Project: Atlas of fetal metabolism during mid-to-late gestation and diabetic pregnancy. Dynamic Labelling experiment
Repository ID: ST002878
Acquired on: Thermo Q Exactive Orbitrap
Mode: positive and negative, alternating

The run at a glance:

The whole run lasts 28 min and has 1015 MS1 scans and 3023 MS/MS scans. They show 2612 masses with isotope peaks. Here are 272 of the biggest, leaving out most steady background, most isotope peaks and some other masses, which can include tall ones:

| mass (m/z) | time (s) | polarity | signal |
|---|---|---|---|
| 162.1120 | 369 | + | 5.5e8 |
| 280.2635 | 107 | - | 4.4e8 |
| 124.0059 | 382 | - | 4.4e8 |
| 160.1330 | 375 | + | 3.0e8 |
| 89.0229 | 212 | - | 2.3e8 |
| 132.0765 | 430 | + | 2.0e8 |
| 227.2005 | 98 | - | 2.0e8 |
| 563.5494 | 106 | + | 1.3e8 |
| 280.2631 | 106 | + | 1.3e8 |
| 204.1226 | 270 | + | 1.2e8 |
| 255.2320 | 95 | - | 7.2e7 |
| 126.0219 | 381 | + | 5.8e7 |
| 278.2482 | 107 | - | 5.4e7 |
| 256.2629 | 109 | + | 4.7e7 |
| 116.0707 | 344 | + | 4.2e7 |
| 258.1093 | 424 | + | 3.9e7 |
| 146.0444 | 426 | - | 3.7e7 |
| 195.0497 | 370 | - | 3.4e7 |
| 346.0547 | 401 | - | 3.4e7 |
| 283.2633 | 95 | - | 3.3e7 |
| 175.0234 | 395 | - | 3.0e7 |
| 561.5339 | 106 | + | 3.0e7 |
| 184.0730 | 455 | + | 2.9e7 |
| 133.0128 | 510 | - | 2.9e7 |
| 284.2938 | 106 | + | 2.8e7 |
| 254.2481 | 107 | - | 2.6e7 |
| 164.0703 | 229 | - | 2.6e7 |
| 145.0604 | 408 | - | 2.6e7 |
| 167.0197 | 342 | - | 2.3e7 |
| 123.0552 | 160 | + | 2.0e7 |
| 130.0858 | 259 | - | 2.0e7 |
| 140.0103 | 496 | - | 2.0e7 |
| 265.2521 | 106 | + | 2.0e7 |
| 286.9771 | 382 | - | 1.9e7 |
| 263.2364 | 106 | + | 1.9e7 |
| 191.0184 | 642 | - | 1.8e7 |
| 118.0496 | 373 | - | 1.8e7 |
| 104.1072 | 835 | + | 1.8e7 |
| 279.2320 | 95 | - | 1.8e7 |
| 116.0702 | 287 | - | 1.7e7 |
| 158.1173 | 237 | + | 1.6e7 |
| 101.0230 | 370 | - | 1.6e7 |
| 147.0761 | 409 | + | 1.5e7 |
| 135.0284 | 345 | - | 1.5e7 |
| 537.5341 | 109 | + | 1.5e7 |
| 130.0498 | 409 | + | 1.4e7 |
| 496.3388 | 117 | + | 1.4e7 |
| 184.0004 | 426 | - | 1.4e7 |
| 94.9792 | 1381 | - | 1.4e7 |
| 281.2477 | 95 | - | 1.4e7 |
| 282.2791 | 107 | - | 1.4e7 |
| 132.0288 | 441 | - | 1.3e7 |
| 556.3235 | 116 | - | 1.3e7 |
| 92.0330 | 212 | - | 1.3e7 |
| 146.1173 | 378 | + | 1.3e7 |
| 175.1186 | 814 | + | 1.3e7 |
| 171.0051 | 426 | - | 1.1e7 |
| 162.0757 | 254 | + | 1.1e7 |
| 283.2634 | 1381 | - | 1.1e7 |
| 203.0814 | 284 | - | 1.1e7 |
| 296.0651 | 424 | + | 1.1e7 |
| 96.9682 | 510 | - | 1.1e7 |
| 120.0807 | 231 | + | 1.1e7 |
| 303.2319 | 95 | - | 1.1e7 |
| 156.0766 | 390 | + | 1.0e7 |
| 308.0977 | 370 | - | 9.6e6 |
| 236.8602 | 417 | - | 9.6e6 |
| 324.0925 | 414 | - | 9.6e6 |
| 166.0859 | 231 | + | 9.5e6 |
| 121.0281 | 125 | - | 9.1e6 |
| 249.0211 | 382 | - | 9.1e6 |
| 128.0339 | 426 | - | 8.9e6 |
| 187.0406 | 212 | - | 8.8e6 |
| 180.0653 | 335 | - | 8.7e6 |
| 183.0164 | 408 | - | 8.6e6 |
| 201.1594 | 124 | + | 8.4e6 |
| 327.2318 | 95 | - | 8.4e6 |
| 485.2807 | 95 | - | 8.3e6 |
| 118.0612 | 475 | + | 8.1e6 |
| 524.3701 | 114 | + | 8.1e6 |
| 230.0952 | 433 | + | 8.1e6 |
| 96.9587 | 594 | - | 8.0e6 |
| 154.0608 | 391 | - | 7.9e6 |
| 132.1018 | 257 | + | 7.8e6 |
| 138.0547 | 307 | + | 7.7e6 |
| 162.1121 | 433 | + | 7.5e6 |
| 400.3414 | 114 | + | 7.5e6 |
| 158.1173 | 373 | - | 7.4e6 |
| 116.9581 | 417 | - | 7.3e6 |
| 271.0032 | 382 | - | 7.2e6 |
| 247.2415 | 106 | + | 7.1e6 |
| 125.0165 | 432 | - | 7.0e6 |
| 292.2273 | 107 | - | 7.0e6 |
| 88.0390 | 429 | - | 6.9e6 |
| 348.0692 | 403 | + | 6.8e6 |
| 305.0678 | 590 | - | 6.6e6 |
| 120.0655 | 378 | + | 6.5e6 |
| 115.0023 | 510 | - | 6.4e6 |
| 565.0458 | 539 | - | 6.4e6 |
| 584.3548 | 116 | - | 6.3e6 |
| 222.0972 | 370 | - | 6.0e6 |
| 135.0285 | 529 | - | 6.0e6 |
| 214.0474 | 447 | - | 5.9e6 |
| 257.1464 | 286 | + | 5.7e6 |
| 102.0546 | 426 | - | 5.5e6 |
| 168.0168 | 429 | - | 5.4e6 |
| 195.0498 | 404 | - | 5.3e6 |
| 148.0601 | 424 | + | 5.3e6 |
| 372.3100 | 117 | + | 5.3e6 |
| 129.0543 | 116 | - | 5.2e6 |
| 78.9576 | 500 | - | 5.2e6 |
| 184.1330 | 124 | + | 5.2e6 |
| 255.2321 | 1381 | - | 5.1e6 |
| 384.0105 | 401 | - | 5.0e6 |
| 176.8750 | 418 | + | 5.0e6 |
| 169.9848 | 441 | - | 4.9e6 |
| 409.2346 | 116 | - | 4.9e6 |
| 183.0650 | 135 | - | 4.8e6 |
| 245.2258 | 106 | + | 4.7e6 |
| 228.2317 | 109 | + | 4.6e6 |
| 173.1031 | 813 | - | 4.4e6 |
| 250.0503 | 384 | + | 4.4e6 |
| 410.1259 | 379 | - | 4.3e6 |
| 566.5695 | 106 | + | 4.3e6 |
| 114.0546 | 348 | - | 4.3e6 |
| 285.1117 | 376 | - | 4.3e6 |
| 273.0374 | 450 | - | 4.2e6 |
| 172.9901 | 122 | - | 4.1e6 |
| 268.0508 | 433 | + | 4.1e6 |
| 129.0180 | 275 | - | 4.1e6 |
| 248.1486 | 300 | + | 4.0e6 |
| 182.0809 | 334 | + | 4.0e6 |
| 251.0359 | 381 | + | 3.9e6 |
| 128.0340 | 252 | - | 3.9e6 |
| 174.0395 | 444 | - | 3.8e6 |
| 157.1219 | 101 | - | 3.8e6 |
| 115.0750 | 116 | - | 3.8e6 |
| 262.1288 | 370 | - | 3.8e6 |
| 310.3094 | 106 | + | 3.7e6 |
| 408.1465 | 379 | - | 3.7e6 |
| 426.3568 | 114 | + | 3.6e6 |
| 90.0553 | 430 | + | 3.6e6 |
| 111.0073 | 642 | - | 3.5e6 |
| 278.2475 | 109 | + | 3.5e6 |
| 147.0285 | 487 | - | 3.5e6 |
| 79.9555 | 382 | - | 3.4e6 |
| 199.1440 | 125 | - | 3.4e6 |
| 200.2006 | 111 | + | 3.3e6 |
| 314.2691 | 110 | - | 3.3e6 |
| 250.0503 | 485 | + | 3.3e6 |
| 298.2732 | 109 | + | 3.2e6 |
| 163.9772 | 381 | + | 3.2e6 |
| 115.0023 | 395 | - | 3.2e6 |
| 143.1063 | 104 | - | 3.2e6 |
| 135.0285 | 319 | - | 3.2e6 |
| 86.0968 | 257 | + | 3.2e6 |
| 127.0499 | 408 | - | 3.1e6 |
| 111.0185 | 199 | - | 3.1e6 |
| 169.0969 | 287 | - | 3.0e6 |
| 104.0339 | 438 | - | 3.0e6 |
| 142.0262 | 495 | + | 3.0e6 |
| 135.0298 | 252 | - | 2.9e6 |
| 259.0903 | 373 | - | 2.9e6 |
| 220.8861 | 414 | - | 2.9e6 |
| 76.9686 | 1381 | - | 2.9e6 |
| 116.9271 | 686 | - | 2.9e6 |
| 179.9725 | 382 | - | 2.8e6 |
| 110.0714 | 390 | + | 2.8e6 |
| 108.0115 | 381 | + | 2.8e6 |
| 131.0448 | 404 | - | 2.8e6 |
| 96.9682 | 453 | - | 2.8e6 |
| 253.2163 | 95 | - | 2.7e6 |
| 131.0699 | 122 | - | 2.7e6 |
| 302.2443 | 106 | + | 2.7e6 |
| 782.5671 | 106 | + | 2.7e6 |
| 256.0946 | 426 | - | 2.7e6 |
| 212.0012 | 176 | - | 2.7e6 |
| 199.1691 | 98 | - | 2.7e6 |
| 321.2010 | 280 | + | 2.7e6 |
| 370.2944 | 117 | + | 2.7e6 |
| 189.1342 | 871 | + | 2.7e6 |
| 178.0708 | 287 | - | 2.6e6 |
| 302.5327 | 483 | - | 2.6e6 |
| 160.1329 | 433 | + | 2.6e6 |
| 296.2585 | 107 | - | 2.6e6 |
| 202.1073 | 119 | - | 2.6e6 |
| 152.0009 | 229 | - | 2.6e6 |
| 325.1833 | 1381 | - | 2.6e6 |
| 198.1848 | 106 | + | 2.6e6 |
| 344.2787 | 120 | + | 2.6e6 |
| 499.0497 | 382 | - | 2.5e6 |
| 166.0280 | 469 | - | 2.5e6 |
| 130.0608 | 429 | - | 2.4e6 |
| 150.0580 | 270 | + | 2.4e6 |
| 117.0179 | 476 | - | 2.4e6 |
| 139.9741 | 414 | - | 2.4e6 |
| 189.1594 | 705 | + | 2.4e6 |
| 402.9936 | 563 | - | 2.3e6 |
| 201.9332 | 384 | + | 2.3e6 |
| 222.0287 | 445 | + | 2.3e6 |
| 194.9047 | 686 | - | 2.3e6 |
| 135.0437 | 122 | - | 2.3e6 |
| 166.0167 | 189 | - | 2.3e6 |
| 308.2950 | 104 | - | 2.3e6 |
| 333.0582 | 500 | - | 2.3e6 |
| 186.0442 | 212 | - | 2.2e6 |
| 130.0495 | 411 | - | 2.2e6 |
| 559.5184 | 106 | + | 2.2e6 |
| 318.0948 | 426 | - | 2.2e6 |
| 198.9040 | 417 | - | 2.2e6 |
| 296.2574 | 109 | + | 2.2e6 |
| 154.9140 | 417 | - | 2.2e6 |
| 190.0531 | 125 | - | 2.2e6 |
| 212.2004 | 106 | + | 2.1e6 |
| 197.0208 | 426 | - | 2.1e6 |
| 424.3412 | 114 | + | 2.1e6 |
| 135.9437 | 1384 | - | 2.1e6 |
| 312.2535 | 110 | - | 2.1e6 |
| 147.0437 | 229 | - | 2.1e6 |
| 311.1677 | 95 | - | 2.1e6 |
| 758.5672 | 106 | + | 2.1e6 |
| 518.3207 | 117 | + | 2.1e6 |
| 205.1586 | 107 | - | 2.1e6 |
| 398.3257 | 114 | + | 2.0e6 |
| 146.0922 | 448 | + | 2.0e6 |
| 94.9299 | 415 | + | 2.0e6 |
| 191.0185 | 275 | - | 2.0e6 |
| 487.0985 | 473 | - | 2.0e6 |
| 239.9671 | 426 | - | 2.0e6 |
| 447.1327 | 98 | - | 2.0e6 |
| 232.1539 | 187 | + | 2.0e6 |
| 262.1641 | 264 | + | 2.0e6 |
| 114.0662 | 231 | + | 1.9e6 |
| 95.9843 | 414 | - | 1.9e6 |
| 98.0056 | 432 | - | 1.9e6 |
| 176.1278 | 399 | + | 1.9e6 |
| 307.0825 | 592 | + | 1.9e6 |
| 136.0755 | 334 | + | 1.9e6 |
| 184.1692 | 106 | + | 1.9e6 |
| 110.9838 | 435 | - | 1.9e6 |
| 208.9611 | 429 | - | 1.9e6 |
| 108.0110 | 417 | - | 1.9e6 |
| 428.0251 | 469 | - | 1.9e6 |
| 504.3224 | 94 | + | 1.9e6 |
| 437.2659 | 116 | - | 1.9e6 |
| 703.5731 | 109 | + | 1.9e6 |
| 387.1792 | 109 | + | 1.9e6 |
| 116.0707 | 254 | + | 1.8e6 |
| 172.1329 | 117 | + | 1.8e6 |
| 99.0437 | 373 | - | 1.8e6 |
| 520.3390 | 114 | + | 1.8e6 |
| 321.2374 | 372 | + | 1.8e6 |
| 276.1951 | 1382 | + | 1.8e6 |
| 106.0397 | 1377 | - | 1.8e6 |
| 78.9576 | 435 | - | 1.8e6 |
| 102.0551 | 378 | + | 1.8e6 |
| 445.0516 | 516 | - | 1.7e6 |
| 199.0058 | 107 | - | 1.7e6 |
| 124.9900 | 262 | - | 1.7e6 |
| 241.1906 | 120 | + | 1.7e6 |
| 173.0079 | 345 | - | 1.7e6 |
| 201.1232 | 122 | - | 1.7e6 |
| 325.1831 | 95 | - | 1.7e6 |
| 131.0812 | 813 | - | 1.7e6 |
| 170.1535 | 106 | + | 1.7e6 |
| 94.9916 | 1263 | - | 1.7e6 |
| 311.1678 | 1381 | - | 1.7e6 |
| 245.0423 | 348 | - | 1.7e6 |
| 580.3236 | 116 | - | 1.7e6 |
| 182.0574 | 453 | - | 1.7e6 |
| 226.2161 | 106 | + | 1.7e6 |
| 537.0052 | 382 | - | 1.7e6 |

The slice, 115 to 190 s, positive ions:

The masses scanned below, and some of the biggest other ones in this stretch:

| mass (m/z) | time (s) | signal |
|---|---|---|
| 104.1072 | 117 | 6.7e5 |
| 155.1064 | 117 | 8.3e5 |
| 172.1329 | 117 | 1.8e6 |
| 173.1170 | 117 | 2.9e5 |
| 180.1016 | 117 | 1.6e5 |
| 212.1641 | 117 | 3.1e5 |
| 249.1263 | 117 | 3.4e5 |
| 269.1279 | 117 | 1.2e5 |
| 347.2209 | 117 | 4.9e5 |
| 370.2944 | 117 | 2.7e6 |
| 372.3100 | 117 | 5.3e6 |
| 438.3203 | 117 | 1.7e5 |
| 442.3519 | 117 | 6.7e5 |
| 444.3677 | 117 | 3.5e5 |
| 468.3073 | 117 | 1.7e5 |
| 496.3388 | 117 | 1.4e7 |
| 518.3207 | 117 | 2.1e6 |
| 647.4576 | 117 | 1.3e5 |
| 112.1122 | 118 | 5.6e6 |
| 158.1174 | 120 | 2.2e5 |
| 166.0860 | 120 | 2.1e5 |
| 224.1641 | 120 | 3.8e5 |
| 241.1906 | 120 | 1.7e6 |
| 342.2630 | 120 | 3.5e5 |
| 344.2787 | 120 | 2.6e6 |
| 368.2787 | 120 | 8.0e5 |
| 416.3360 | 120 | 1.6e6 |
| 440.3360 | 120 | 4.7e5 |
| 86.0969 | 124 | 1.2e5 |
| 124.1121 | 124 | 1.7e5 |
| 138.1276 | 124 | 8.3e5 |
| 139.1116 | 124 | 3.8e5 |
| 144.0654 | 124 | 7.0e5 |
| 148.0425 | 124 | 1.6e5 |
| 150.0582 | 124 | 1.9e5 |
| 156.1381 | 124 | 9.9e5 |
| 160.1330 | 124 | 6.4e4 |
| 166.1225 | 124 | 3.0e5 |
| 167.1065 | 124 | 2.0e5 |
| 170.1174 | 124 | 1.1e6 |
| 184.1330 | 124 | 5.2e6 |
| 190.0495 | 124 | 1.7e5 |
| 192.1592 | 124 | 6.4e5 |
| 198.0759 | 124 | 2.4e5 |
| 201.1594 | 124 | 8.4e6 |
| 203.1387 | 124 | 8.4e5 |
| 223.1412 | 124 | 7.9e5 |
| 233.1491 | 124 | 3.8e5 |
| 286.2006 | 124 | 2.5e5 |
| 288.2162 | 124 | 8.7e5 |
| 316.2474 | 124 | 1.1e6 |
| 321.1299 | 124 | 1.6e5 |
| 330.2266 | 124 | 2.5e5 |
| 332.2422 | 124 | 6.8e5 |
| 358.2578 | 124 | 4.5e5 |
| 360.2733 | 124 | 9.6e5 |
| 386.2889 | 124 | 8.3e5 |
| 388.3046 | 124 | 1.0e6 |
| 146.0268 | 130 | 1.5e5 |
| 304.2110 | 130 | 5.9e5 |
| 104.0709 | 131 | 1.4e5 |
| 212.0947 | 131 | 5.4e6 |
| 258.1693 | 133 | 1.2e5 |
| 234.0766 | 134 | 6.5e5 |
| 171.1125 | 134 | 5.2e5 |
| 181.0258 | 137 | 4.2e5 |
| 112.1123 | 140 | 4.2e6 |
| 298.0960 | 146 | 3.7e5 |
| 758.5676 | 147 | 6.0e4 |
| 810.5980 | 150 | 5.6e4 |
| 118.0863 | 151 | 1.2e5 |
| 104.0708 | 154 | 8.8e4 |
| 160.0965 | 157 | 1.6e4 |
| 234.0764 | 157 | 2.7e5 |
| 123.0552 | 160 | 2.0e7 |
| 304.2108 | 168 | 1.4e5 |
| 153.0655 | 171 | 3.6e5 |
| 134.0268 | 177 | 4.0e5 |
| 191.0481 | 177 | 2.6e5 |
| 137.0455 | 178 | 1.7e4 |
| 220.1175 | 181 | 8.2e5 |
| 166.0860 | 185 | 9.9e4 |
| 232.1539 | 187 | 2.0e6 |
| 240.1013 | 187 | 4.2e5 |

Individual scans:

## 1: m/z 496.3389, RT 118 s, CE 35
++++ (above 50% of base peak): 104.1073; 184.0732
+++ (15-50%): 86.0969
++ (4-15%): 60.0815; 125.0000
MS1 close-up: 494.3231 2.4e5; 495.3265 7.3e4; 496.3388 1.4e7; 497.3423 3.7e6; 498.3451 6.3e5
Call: Fragments are those of a lysophosphatidylcholine. Mass fits LPC 16:0, C24H50NO7P, as [M+H]+. The spectrum gives chain length, not branching or attachment site.
Assigned peaks: 60.0815 C3H10N+; 86.0969 C5H12N+; 104.1073 C5H14NO+; 125.0000 C2H6O4P+; 184.0732 C5H15NO4P+

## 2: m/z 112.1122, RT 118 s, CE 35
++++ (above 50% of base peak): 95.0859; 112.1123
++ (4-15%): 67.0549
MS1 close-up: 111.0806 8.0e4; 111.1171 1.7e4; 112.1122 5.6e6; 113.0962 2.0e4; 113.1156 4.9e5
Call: Composition C7H14N+; not identified further.
Assigned peaks: 67.0549 C5H7+ loss of C2H7N; 95.0859 C7H11+ loss of NH3; 112.1123 C7H14N+ precursor

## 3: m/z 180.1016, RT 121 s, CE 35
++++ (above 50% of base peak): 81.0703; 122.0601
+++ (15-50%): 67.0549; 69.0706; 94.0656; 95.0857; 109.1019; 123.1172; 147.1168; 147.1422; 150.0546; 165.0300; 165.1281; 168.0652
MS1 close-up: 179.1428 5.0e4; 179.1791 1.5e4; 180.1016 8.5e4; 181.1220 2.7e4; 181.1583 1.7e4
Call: Composition C10H14NO2+; not identified further.
Assigned peaks: 67.0549 C5H7+; 69.0706 C5H9+; 81.0703 C6H9+ loss of C4H5NO2; 94.0656 C6H8N+ loss of C4H6O2; 95.0857 C7H11+ loss of C3H3NO2; 109.1019 C8H13+ loss of C2HNO2; 122.0601 C7H8NO+ loss of C3H6O; 150.0546 C8H8NO2+ loss of C2H6

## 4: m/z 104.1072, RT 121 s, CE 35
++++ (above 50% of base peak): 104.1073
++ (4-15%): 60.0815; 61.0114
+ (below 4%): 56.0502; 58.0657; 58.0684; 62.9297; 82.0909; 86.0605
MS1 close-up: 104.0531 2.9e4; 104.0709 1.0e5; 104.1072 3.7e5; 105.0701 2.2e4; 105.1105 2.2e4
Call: Elutes with scan 1, which has this ion among its fragments, so it may be a piece broken off in the ion source. Without that clue: Composition C5H14NO+; not identified further. Possibly formed in the source.
Assigned peaks: 56.0502 C3H6N+; 58.0657 C3H8N+ loss of C2H6O; 60.0815 C3H10N+ loss of C2H4O; 104.1073 C5H14NO+ precursor

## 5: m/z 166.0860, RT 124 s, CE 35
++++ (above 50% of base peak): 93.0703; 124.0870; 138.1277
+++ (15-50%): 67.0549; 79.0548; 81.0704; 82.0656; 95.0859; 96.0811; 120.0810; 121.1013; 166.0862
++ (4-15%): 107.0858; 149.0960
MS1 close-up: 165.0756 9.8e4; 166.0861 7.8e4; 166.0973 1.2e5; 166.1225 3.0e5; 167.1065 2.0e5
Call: Ion formula probably C9H12NO2+. The spectrum may be mixed.
Assigned peaks: 67.0549 C5H7+ loss of C4H5NO2; 79.0548 C6H7+ loss of C3H5NO2; 81.0704 C6H9+ loss of C3H3NO2; 82.0656 C5H8N+ loss of C4H4O2; 93.0703 C7H9+ loss of C2H3NO2; 95.0859 C7H11+ loss of C2HNO2; 96.0811 C6H10N+ loss of C3H2O2; 107.0858 C8H11+ loss of CHNO2; 120.0810 C8H10N+ loss of CH2O2; 166.0862 C9H12NO2+ precursor

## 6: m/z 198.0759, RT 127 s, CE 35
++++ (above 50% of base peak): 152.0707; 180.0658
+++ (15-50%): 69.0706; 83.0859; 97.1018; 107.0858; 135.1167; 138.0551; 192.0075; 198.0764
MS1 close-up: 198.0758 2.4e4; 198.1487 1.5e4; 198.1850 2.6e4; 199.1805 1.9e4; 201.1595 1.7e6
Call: Likely formula C9H11NO4 ([M+H]+, ion C9H12NO4+). The spectrum may be mixed.
Chance of each structure for C9H11NO4 [M+H]+: CC(=O)C1=C(C)NC(=O)C1CC(=O)O: 0.04; 3-(5-hydroxy-3-methyl-4-oxo-3H-pyridin-6-yl)propanoic acid, CC1C=NC(CCC(=O)O)=C(O)C1=O: 0.04; O=C(O)CCCCN1C(=O)C=CC1=O: 0.04; none of these: 0.88
Assigned peaks: 69.0706 C5H9+; 83.0859 C6H11+; 107.0858 C8H11+ loss of CHNO4; 138.0551 C7H8NO2+ loss of C2H4O2; 152.0707 C8H10NO2+ loss of CH2O2; 180.0658 C9H10NO3+ loss of H2O; 198.0764 C9H12NO4+ precursor

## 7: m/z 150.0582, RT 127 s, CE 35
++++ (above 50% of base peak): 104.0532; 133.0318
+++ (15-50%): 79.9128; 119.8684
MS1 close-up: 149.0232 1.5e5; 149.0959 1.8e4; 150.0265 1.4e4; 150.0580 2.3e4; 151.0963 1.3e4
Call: Likely formula C5H11NO2S ([M+H]+, ion C5H12NO2S+). Class: Carboxylic acids and derivatives. The spectrum may be mixed.
Chance of each structure for C5H11NO2S [M+H]+: Methionine, CSCCC(N)C(=O)O: 0.44; 2-amino-2-methyl-3-methylsulfanylpropanoic acid, CSCC(C)(N)C(=O)O: 0.04; none of these: 0.52
Assigned peaks: 104.0532 C4H10NS+ loss of CH2O2; 133.0318 C5H9O2S+ loss of NH3

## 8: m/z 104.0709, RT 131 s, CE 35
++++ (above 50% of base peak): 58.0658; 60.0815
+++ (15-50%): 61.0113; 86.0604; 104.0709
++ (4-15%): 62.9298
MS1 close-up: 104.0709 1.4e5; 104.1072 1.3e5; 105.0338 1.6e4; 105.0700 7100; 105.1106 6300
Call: Composition C4H10NO2+; not identified further. A better scan would help confirm this. The spectrum may be mixed.
Chance of each structure: gamma-Butyrolactone, O=C1CCCO1 as [M+NH4]+: 0.22; propylcarbamic acid, CCCNC(=O)O as [M+H]+: 0.04; 4-(aminomethyl)oxetan-2-ol, NCC1CC(O)O1 as [M+H]+: 0.03; none of these: 0.71
Assigned peaks: 58.0658 C3H8N+ loss of CH2O2; 60.0815 C3H10N+ loss of CO2; 86.0604 C4H8NO+ loss of H2O; 104.0709 C4H10NO2+ precursor

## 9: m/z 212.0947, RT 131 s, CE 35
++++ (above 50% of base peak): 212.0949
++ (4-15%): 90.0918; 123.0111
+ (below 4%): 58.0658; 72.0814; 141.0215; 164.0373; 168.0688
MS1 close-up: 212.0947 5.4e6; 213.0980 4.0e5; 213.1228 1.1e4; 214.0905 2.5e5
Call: Composition C7H18NO4S+; not identified further.
Assigned peaks: 58.0658 C3H8N+; 72.0814 C4H10N+; 90.0918 C4H12NO+; 123.0111 C3H7O3S+ loss of C4H11NO; 141.0215 C3H9O4S+ loss of C4H9N; 164.0373 C5H10NO3S+; 168.0688 C5H14NO3S+ loss of C2H4O; 212.0949 C7H18NO4S+ precursor

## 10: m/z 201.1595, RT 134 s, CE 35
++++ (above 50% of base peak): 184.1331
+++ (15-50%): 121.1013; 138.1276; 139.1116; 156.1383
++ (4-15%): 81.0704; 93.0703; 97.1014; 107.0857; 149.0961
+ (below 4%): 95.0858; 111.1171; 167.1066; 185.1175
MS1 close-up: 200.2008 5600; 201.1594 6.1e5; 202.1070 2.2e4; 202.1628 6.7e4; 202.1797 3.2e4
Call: [M+H]+ of C10H20N2O2; best candidate, uncertain: decanediamide, NC(=O)CCCCCCCCC(N)=O. Class: Fatty Acyls.
Chance of each structure for C10H20N2O2 [M+H]+: decanediamide, NC(=O)CCCCCCCCC(N)=O: 0.63; 2-methylnonanediamide, CC(CCCCCCC(N)=O)C(N)=O: 0.03; none of these: 0.34
Assigned peaks: 81.0704 C6H9+; 93.0703 C7H9+; 97.1014 C7H13+; 107.0857 C8H11+; 121.1013 C9H13+; 138.1276 C9H16N+ loss of CH5NO2; 139.1116 C9H15O+ loss of CH6N2O; 156.1383 C9H18NO+ loss of CH3NO; 184.1331 C10H18NO2+ loss of NH3

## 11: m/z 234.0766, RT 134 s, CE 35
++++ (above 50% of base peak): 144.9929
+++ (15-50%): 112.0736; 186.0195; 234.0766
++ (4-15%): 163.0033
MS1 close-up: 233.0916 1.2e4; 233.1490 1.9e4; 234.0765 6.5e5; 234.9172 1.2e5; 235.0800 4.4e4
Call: [M+Na]+ of C7H17NO4S; best candidate, uncertain: C[N+](C)(CCO)CCCS(=O)(=O)[O-].
Chance of each structure for C7H17NO4S [M+Na]+: C[N+](C)(CCO)CCCS(=O)(=O)[O-]: 0.53; none of these: 0.47
Assigned peaks: 112.0736 C4H11NNaO+; 144.9929 C3H6NaO3S+ loss of C4H11NO; 163.0033 C3H8NaO4S+ loss of C4H9N; 234.0766 C7H17NNaO4S+ precursor

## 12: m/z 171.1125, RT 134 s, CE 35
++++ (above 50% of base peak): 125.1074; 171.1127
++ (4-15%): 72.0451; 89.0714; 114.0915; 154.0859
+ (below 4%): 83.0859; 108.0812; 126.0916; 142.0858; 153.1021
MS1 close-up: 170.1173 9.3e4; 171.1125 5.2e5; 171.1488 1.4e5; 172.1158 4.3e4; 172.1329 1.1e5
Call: Composition C8H15N2O2+; not identified further.
Assigned peaks: 72.0451 C3H6NO+ loss of C5H9NO; 83.0859 C6H11+ loss of C2H4N2O2; 89.0714 C3H9N2O+ loss of C5H6O; 108.0812 C7H10N+ loss of CH5NO2; 114.0915 C6H12NO+ loss of C2H3NO; 125.1074 C7H13N2+ loss of CH2O2; 126.0916 C7H12NO+ loss of CH3NO; 142.0858 C7H12NO2+ loss of CH3N; 154.0859 C8H12NO2+ loss of NH3; 171.1127 C8H15N2O2+ precursor

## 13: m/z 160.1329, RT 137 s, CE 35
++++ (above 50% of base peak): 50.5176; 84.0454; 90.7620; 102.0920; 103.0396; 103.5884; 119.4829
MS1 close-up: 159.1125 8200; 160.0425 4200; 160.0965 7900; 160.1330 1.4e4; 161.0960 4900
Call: Composition C8H18NO2+; not identified further. Some main peaks are unassigned, so the spectrum may be mixed.

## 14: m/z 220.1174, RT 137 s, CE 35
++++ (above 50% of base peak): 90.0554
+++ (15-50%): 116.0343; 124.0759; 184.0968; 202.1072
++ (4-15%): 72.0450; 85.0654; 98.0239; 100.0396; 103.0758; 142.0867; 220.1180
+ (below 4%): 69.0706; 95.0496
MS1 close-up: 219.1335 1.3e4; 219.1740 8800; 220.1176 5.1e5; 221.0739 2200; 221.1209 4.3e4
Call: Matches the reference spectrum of pantothenic acid. Formula C9H17NO5, ion [M+H]+, structure CC(C)(CO)C(O)C(=O)NCCC(=O)O.
Assigned peaks: 69.0706 C5H9+; 72.0450 C3H6NO+; 85.0654 C5H9O+; 90.0554 C3H8NO2+; 95.0496 C6H7O+; 98.0239 C4H4NO2+; 100.0396 C4H6NO2+; 103.0758 C5H11O2+ (piece *C(O)C(C)(C)CO); 116.0343 C4H6NO3+ (piece *C(=O)NCCC(=O)O); 124.0759 C7H10NO+; 142.0867 C7H12NO2+ loss of C2H6O3; 184.0968 C9H14NO3+ loss of 2 H2O; 202.1072 C9H16NO4+ loss of H2O; 220.1180 C9H18NO5+ precursor

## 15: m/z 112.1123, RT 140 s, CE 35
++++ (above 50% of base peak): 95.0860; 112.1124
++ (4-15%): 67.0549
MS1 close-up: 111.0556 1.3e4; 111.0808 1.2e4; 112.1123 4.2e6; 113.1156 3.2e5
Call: Composition C7H14N+; not identified further.
Assigned peaks: 67.0549 C5H7+ loss of C2H7N; 95.0860 C7H11+ loss of NH3; 112.1124 C7H14N+ precursor

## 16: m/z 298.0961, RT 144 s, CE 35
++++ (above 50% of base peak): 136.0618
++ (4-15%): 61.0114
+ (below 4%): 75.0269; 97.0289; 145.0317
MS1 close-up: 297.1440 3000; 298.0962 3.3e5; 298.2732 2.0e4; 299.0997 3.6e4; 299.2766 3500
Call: Neutral formula C11H15N5O3S ([M+H]+); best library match 5'-methylthioadenosine, SMILES CSCC1OC(n2cnc3c(N)ncnc32)C(O)C1O. Regioisomers cannot be ruled out by MS2.
Assigned peaks: 61.0114 C2H5S+; 75.0269 C3H7S+; 97.0289 C5H5O2+; 136.0618 C5H6N5+ protonated adenine; 145.0317 C6H9O2S+

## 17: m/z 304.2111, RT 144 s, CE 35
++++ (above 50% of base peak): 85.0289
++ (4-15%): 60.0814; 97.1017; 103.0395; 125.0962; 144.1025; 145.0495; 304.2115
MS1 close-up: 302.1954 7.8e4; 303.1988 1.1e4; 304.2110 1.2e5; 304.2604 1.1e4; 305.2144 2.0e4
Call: [M+H]+ of CAR 8:0;O, C15H29NO5 (rule-based lipid annotation). Only the carbons, unsaturation and extra oxygens of the chain are known.
Assigned peaks: 60.0814 C3H10N+; 85.0289 C4H5O2+; 97.1017 C7H13+; 103.0395 C4H7O3+; 125.0962 C8H13O+; 144.1025 C7H14NO2+; 145.0495 C6H9O4+; 304.2115 C15H30NO5+ precursor

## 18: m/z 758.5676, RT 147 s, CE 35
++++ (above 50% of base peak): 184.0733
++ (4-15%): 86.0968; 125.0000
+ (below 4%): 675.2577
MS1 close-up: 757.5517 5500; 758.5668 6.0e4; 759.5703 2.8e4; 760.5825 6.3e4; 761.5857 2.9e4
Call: Fragments are those of a phosphatidylcholine. Mass fits PC 34:2, C42H80NO8P, as [M+H]+.
Assigned peaks: 86.0968 C5H12N+; 125.0000 C2H6O4P+; 184.0733 C5H15NO4P+

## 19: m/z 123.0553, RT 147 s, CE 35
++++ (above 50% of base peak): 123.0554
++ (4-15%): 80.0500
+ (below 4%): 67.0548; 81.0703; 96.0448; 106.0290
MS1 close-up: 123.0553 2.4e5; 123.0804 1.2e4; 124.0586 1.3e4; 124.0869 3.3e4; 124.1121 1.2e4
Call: [M+H]+ of C6H6N2O; probably Nicotinamide, NC(=O)c1cccnc1 or a near isomer.
Chance of each structure for C6H6N2O [M+H]+: Nicotinamide, NC(=O)c1cccnc1: 0.46; none of these: 0.54
Assigned peaks: 67.0548 C5H7+ loss of CN2O; 80.0500 C5H6N+ loss of HNCO; 96.0448 C5H6NO+ loss of HCN; 106.0290 C6H4NO+ loss of NH3; 123.0554 C6H7N2O+ precursor

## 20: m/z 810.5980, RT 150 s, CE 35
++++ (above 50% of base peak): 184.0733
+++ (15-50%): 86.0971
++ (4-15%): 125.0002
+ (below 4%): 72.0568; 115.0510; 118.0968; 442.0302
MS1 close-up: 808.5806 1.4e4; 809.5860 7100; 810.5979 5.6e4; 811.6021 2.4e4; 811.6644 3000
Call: Lipid: PC 38:4 (C46H84NO8P, [M+H]+). Only the total of carbons and double bonds is known.
Assigned peaks: 86.0971 C5H12N+; 125.0002 C2H6O4P+; 184.0733 C5H15NO4P+

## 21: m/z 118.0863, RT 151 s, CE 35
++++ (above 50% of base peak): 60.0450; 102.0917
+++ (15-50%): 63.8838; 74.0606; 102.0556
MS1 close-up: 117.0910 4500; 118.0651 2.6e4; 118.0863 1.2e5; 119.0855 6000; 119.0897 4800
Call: Composition C5H12NO2+; not identified further.
Assigned peaks: 60.0450 C2H6NO+ loss of C3H6O; 74.0606 C3H8NO+ loss of C2H4O; 102.0556 C4H8NO2+ loss of CH4

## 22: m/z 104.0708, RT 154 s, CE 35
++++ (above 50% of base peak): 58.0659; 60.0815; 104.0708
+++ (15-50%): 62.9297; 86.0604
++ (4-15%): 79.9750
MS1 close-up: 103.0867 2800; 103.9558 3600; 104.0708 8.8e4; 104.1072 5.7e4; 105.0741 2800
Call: Ion formula probably C4H10NO2+.
Chance of each structure for C4H9NO2 [M+H]+: 4-(aminomethyl)oxetan-2-ol, NCC1CC(O)O1: 0.19; 1-amino-1-hydroxybutan-2-one, CCC(=O)C(N)O: 0.03; Dimethylglycine, CN(C)CC(=O)O: 0.03; none of these: 0.75
Assigned peaks: 58.0659 C3H8N+ loss of CH2O2; 60.0815 C3H10N+ loss of CO2; 86.0604 C4H8NO+ loss of H2O; 104.0708 C4H10NO2+ precursor

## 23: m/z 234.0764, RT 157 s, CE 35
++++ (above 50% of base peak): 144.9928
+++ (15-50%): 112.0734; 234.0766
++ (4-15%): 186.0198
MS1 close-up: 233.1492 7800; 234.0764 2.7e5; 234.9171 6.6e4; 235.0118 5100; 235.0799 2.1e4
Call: [M+Na]+ of C7H17NO4S; best candidate, uncertain: C[N+](C)(CCO)CCCS(=O)(=O)[O-].
Chance of each structure for C7H17NO4S [M+Na]+: C[N+](C)(CCO)CCCS(=O)(=O)[O-]: 0.53; none of these: 0.47
Assigned peaks: 112.0734 C4H11NNaO+; 144.9928 C3H6NaO3S+ loss of C4H11NO; 234.0766 C7H17NNaO4S+ precursor

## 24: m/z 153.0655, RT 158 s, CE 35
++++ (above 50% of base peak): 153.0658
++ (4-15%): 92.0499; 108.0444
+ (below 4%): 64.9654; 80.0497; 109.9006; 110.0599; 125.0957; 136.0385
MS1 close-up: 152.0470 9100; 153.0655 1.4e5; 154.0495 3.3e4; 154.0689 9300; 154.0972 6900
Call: Likely formula C7H8N2O2 ([M+H]+, ion C7H9N2O2+).
Chance of each structure for C7H8N2O2 [M+H]+: 3,4-Diaminobenzoic acid, Nc1ccc(C(=O)O)cc1N: 0.06; 5-amino-2-hydroxybenzamide, NC(=O)c1cc(N)ccc1O: 0.05; none of these: 0.89
Assigned peaks: 80.0497 C5H6N+ loss of C2H3NO2; 92.0499 C6H6N+ loss of CH3NO2; 108.0444 C6H6NO+ loss of CH3NO; 110.0599 C6H8NO+ loss of HNCO; 136.0385 C7H6NO2+ loss of NH3; 153.0658 C7H9N2O2+ precursor

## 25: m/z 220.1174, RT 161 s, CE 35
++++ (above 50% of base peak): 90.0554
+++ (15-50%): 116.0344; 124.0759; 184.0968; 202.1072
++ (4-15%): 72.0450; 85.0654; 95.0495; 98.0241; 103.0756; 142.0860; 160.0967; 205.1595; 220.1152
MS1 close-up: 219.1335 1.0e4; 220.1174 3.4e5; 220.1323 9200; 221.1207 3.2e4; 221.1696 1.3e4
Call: [M+H]+ of pantothenic acid (C9H17NO5); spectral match. CC(C)(CO)C(O)C(=O)NCCC(=O)O.
Assigned peaks: 72.0450 C3H6NO+; 85.0654 C5H9O+; 90.0554 C3H8NO2+; 95.0495 C6H7O+; 98.0241 C4H4NO2+; 103.0756 C5H11O2+ (piece *C(O)C(C)(C)CO); 116.0344 C4H6NO3+ (piece *C(=O)NCCC(=O)O); 124.0759 C7H10NO+; 142.0860 C7H12NO2+ loss of C2H6O3; 160.0967 C7H14NO3+ (piece *CNC(=O)C(O)C(C)(C)CO); 184.0968 C9H14NO3+ loss of 2 H2O; 202.1072 C9H16NO4+ loss of H2O

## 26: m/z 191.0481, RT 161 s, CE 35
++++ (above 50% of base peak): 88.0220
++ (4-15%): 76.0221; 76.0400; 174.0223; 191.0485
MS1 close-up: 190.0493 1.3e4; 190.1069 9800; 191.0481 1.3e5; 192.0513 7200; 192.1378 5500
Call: Likely formula C6H10N2O3S ([M+H]+, ion C6H11N2O3S+). Class: Carboxylic acids and derivatives.
Chance of each structure for C6H10N2O3S [M+H]+: 2-[[(4R)-1,3-thiazolidine-4-carbonyl]amino]acetic acid, O=C(O)CNC(=O)C1CSCN1 (in silico): 0.19; none of these: 0.81
Assigned peaks: 76.0221 C2H6NS+; 76.0400 C2H6NO2+; 88.0220 C3H6NS+; 174.0223 C6H8NO3S+ loss of NH3; 191.0485 C6H11N2O3S+ precursor

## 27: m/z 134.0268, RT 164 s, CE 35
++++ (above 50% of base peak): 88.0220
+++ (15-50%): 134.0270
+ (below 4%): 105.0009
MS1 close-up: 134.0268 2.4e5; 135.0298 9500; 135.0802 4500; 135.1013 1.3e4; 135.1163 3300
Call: [M+H]+ of C4H7NO2S; best candidate, uncertain: Thiazolidine-4-carboxylic acid, O=C(O)C1CSCN1.
Chance of each structure for C4H7NO2S [M+H]+: Thiazolidine-4-carboxylic acid, O=C(O)C1CSCN1: 0.56; none of these: 0.44
Assigned peaks: 88.0220 C3H6NS+ loss of CH2O2; 134.0270 C4H8NO2S+ precursor

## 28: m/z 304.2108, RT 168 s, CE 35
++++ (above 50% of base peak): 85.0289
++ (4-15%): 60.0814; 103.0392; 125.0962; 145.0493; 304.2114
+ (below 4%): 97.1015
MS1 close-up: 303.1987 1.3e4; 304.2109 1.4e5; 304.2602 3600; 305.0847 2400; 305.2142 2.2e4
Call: Lipid: CAR 8:0;O (C15H29NO5, [M+H]+).
Assigned peaks: 60.0814 C3H10N+; 85.0289 C4H5O2+; 103.0392 C4H7O3+; 125.0962 C8H13O+; 145.0493 C6H9O4+; 304.2114 C15H30NO5+ precursor

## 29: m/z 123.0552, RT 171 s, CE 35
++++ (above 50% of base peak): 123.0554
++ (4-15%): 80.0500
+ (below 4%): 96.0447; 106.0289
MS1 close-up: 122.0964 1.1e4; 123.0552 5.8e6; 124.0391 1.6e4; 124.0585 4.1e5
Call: [M+H]+ of C6H6N2O; probably Nicotinamide, NC(=O)c1cccnc1 or a near isomer. Class: Pyridines and derivatives.
Chance of each structure for C6H6N2O [M+H]+: Nicotinamide, NC(=O)c1cccnc1: 0.46; none of these: 0.54
Assigned peaks: 80.0500 C5H6N+ loss of HNCO; 96.0447 C5H6NO+ loss of HCN; 106.0289 C6H4NO+ loss of NH3; 123.0554 C6H7N2O+ precursor

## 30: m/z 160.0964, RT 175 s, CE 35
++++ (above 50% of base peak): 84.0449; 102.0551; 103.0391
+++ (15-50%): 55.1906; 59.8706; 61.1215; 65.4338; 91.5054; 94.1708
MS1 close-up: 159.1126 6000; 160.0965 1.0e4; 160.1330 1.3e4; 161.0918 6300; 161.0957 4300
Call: Composition C7H14NO3+; not identified further. Some main peaks are unassigned, so the spectrum may be mixed. The spectrum may be mixed.

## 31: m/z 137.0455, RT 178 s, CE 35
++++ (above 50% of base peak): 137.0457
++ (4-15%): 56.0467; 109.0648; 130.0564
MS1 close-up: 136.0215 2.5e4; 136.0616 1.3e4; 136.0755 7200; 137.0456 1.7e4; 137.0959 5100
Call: Ion formula probably C5H5N4O+.

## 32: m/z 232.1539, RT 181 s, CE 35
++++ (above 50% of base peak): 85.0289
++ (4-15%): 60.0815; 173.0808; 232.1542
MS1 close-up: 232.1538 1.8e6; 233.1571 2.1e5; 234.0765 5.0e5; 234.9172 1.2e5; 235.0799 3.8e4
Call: [M]+ of CAR 4:0, C11H22NO4; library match, given at the level the spectrum supports. Branching and the place of the chain on the backbone are not determined.
Assigned peaks: 60.0815 C3H10N+; 85.0289 C4H5O2+; 173.0808 C8H13O4+ loss of C3H9N; 232.1542 C11H22NO4+ precursor

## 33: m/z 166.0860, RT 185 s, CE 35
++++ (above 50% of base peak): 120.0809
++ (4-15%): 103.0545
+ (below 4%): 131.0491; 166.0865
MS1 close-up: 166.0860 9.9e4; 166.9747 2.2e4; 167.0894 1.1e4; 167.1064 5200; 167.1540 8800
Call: [M+H]+ of Phenylalanine (C9H11NO2); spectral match. C(N)(Cc1ccccc1)C(=O)O.
Assigned peaks: 103.0545 C8H7+ loss of CH5NO2; 120.0809 C8H10N+ loss of CH2O2; 131.0491 C9H7O+ loss of H2O + NH3; 166.0865 C9H12NO2+ precursor

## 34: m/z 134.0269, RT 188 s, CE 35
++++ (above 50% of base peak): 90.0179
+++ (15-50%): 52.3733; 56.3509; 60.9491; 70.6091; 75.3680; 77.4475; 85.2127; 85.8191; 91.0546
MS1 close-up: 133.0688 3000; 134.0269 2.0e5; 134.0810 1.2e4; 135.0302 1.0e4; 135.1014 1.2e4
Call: Ion formula probably C4H8NO2S+. Some main peaks are unassigned, so the spectrum may be mixed.

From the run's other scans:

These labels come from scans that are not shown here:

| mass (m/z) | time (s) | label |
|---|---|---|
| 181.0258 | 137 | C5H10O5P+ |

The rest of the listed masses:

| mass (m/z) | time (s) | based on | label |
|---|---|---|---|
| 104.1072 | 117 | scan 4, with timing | C5H14NO+, probably an in-source fragment of the molecule that gives 496.3388 (LPC 16:0) |
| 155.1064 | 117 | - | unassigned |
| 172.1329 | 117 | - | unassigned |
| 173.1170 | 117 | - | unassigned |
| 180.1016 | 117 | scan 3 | C10H14NO2+ |
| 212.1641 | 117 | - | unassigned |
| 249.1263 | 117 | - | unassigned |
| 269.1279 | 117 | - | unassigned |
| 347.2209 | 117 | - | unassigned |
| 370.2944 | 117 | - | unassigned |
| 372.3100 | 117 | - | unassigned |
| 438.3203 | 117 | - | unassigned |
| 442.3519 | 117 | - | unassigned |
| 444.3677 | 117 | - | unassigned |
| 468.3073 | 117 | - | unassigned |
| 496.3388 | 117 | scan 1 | LPC 16:0, C24H50NO7P [M+H]+ |
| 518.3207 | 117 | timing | probably [M+Na]+ of the molecule that gives 496.3388 (LPC 16:0) |
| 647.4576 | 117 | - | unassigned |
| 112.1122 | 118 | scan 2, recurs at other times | C7H14N+ (perhaps background, or a peak's tail) |
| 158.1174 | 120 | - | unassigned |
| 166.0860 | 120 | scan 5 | tentatively C9H12NO2+ (the spectrum may be mixed) |
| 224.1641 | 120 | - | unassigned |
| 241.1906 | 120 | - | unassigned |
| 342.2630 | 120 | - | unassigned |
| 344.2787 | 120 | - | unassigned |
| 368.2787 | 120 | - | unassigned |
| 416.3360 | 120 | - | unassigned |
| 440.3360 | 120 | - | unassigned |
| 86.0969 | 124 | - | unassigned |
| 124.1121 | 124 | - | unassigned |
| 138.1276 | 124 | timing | probably an in-source fragment of the molecule that gives 201.1594 (tentatively decanediamide) |
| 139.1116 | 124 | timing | probably an in-source fragment of the molecule that gives 201.1594 (tentatively decanediamide) |
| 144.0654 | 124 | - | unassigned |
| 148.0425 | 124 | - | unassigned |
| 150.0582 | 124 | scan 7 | probably C5H11NO2S [M+H]+ (the spectrum may be mixed) |
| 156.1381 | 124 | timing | probably an in-source fragment of the molecule that gives 201.1594 (tentatively decanediamide) |
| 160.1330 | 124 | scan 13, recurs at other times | probably C8H18NO2+ (the spectrum may be mixed) (perhaps background, or a peak's tail) |
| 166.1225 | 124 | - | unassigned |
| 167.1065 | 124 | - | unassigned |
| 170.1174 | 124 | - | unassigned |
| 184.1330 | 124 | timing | probably [M+H-NH3]+ of the molecule that gives 201.1594 (tentatively decanediamide) |
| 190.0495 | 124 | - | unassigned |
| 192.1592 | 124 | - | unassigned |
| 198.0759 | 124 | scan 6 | probably C9H11NO4 [M+H]+ (the spectrum may be mixed) |
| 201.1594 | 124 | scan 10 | tentatively decanediamide, C10H20N2O2 [M+H]+ |
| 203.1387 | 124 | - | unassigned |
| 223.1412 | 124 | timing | probably [M+Na]+ of the molecule that gives 201.1594 (tentatively decanediamide) |
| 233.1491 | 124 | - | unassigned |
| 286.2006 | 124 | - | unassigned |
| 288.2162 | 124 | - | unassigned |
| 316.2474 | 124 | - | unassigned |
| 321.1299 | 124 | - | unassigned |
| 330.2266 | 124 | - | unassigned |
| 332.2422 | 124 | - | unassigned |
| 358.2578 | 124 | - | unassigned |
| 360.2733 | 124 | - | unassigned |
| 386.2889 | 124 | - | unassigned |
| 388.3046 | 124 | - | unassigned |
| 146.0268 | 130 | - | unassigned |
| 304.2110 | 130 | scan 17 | CAR 8:0;O, C15H29NO5 [M+H]+ |
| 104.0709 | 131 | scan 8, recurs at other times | probably C4H10NO2+ (the spectrum may be mixed) (perhaps background, or a peak's tail) |
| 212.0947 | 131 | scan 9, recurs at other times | C7H18NO4S+ (perhaps background, or a peak's tail) |
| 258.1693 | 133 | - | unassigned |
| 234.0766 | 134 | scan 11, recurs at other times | tentatively C[N+](C)(CCO)CCCS(=O)(=O)[O-], C7H17NO4S [M+Na]+, usually a lab contaminant (perhaps background, or a peak's tail) |
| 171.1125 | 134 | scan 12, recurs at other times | C8H15N2O2+ (perhaps background, or a peak's tail) |
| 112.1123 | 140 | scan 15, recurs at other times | C7H14N+ (perhaps background, or a peak's tail) |
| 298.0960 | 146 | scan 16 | putatively 5'-methylthioadenosine, C11H15N5O3S [M+H]+ |
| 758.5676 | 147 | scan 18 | PC 34:2, C42H80NO8P [M+H]+ |
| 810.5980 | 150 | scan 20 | PC 38:4, C46H84NO8P [M+H]+ |
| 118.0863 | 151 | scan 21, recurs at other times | C5H12NO2+ (perhaps background, or a peak's tail) |
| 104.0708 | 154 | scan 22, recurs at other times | tentatively C4H10NO2+ (perhaps background, or a peak's tail) |
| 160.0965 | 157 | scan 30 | probably C7H14NO3+ (the spectrum may be mixed) |
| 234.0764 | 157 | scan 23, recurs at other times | tentatively C[N+](C)(CCO)CCCS(=O)(=O)[O-], C7H17NO4S [M+Na]+, usually a lab contaminant (perhaps background, or a peak's tail) |
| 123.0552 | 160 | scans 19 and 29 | likely Nicotinamide or an isomer, C6H6N2O [M+H]+ |
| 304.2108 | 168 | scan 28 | CAR 8:0;O, C15H29NO5 [M+H]+ |
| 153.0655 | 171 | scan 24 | probably C7H8N2O2 [M+H]+ |
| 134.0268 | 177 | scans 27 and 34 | tentatively Thiazolidine-4-carboxylic acid, C4H7NO2S [M+H]+ |
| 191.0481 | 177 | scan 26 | probably C6H10N2O3S [M+H]+ |
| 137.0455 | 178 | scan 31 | tentatively C5H5N4O+ |
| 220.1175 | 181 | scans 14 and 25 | putatively pantothenic acid, C9H17NO5 [M+H]+ |
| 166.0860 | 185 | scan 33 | putatively Phenylalanine, C9H11NO2 [M+H]+ |
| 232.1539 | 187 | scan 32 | putatively CAR 4:0, C11H22NO4 [M]+ |
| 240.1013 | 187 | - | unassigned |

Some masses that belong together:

- At 117 s, 3 masses probably come from one molecule, LPC 16:0 (C24H50NO7P): 496.3388 [M+H]+, 518.3207 [M+Na]+ and 104.1072 fragment.
- At 124 s, 6 masses probably come from one molecule, tentatively decanediamide (C10H20N2O2): 201.1594 [M+H]+, 223.1412 [M+Na]+, 184.1330 [M+H-NH3]+, 138.1276 fragment, 139.1116 fragment and 156.1381 fragment.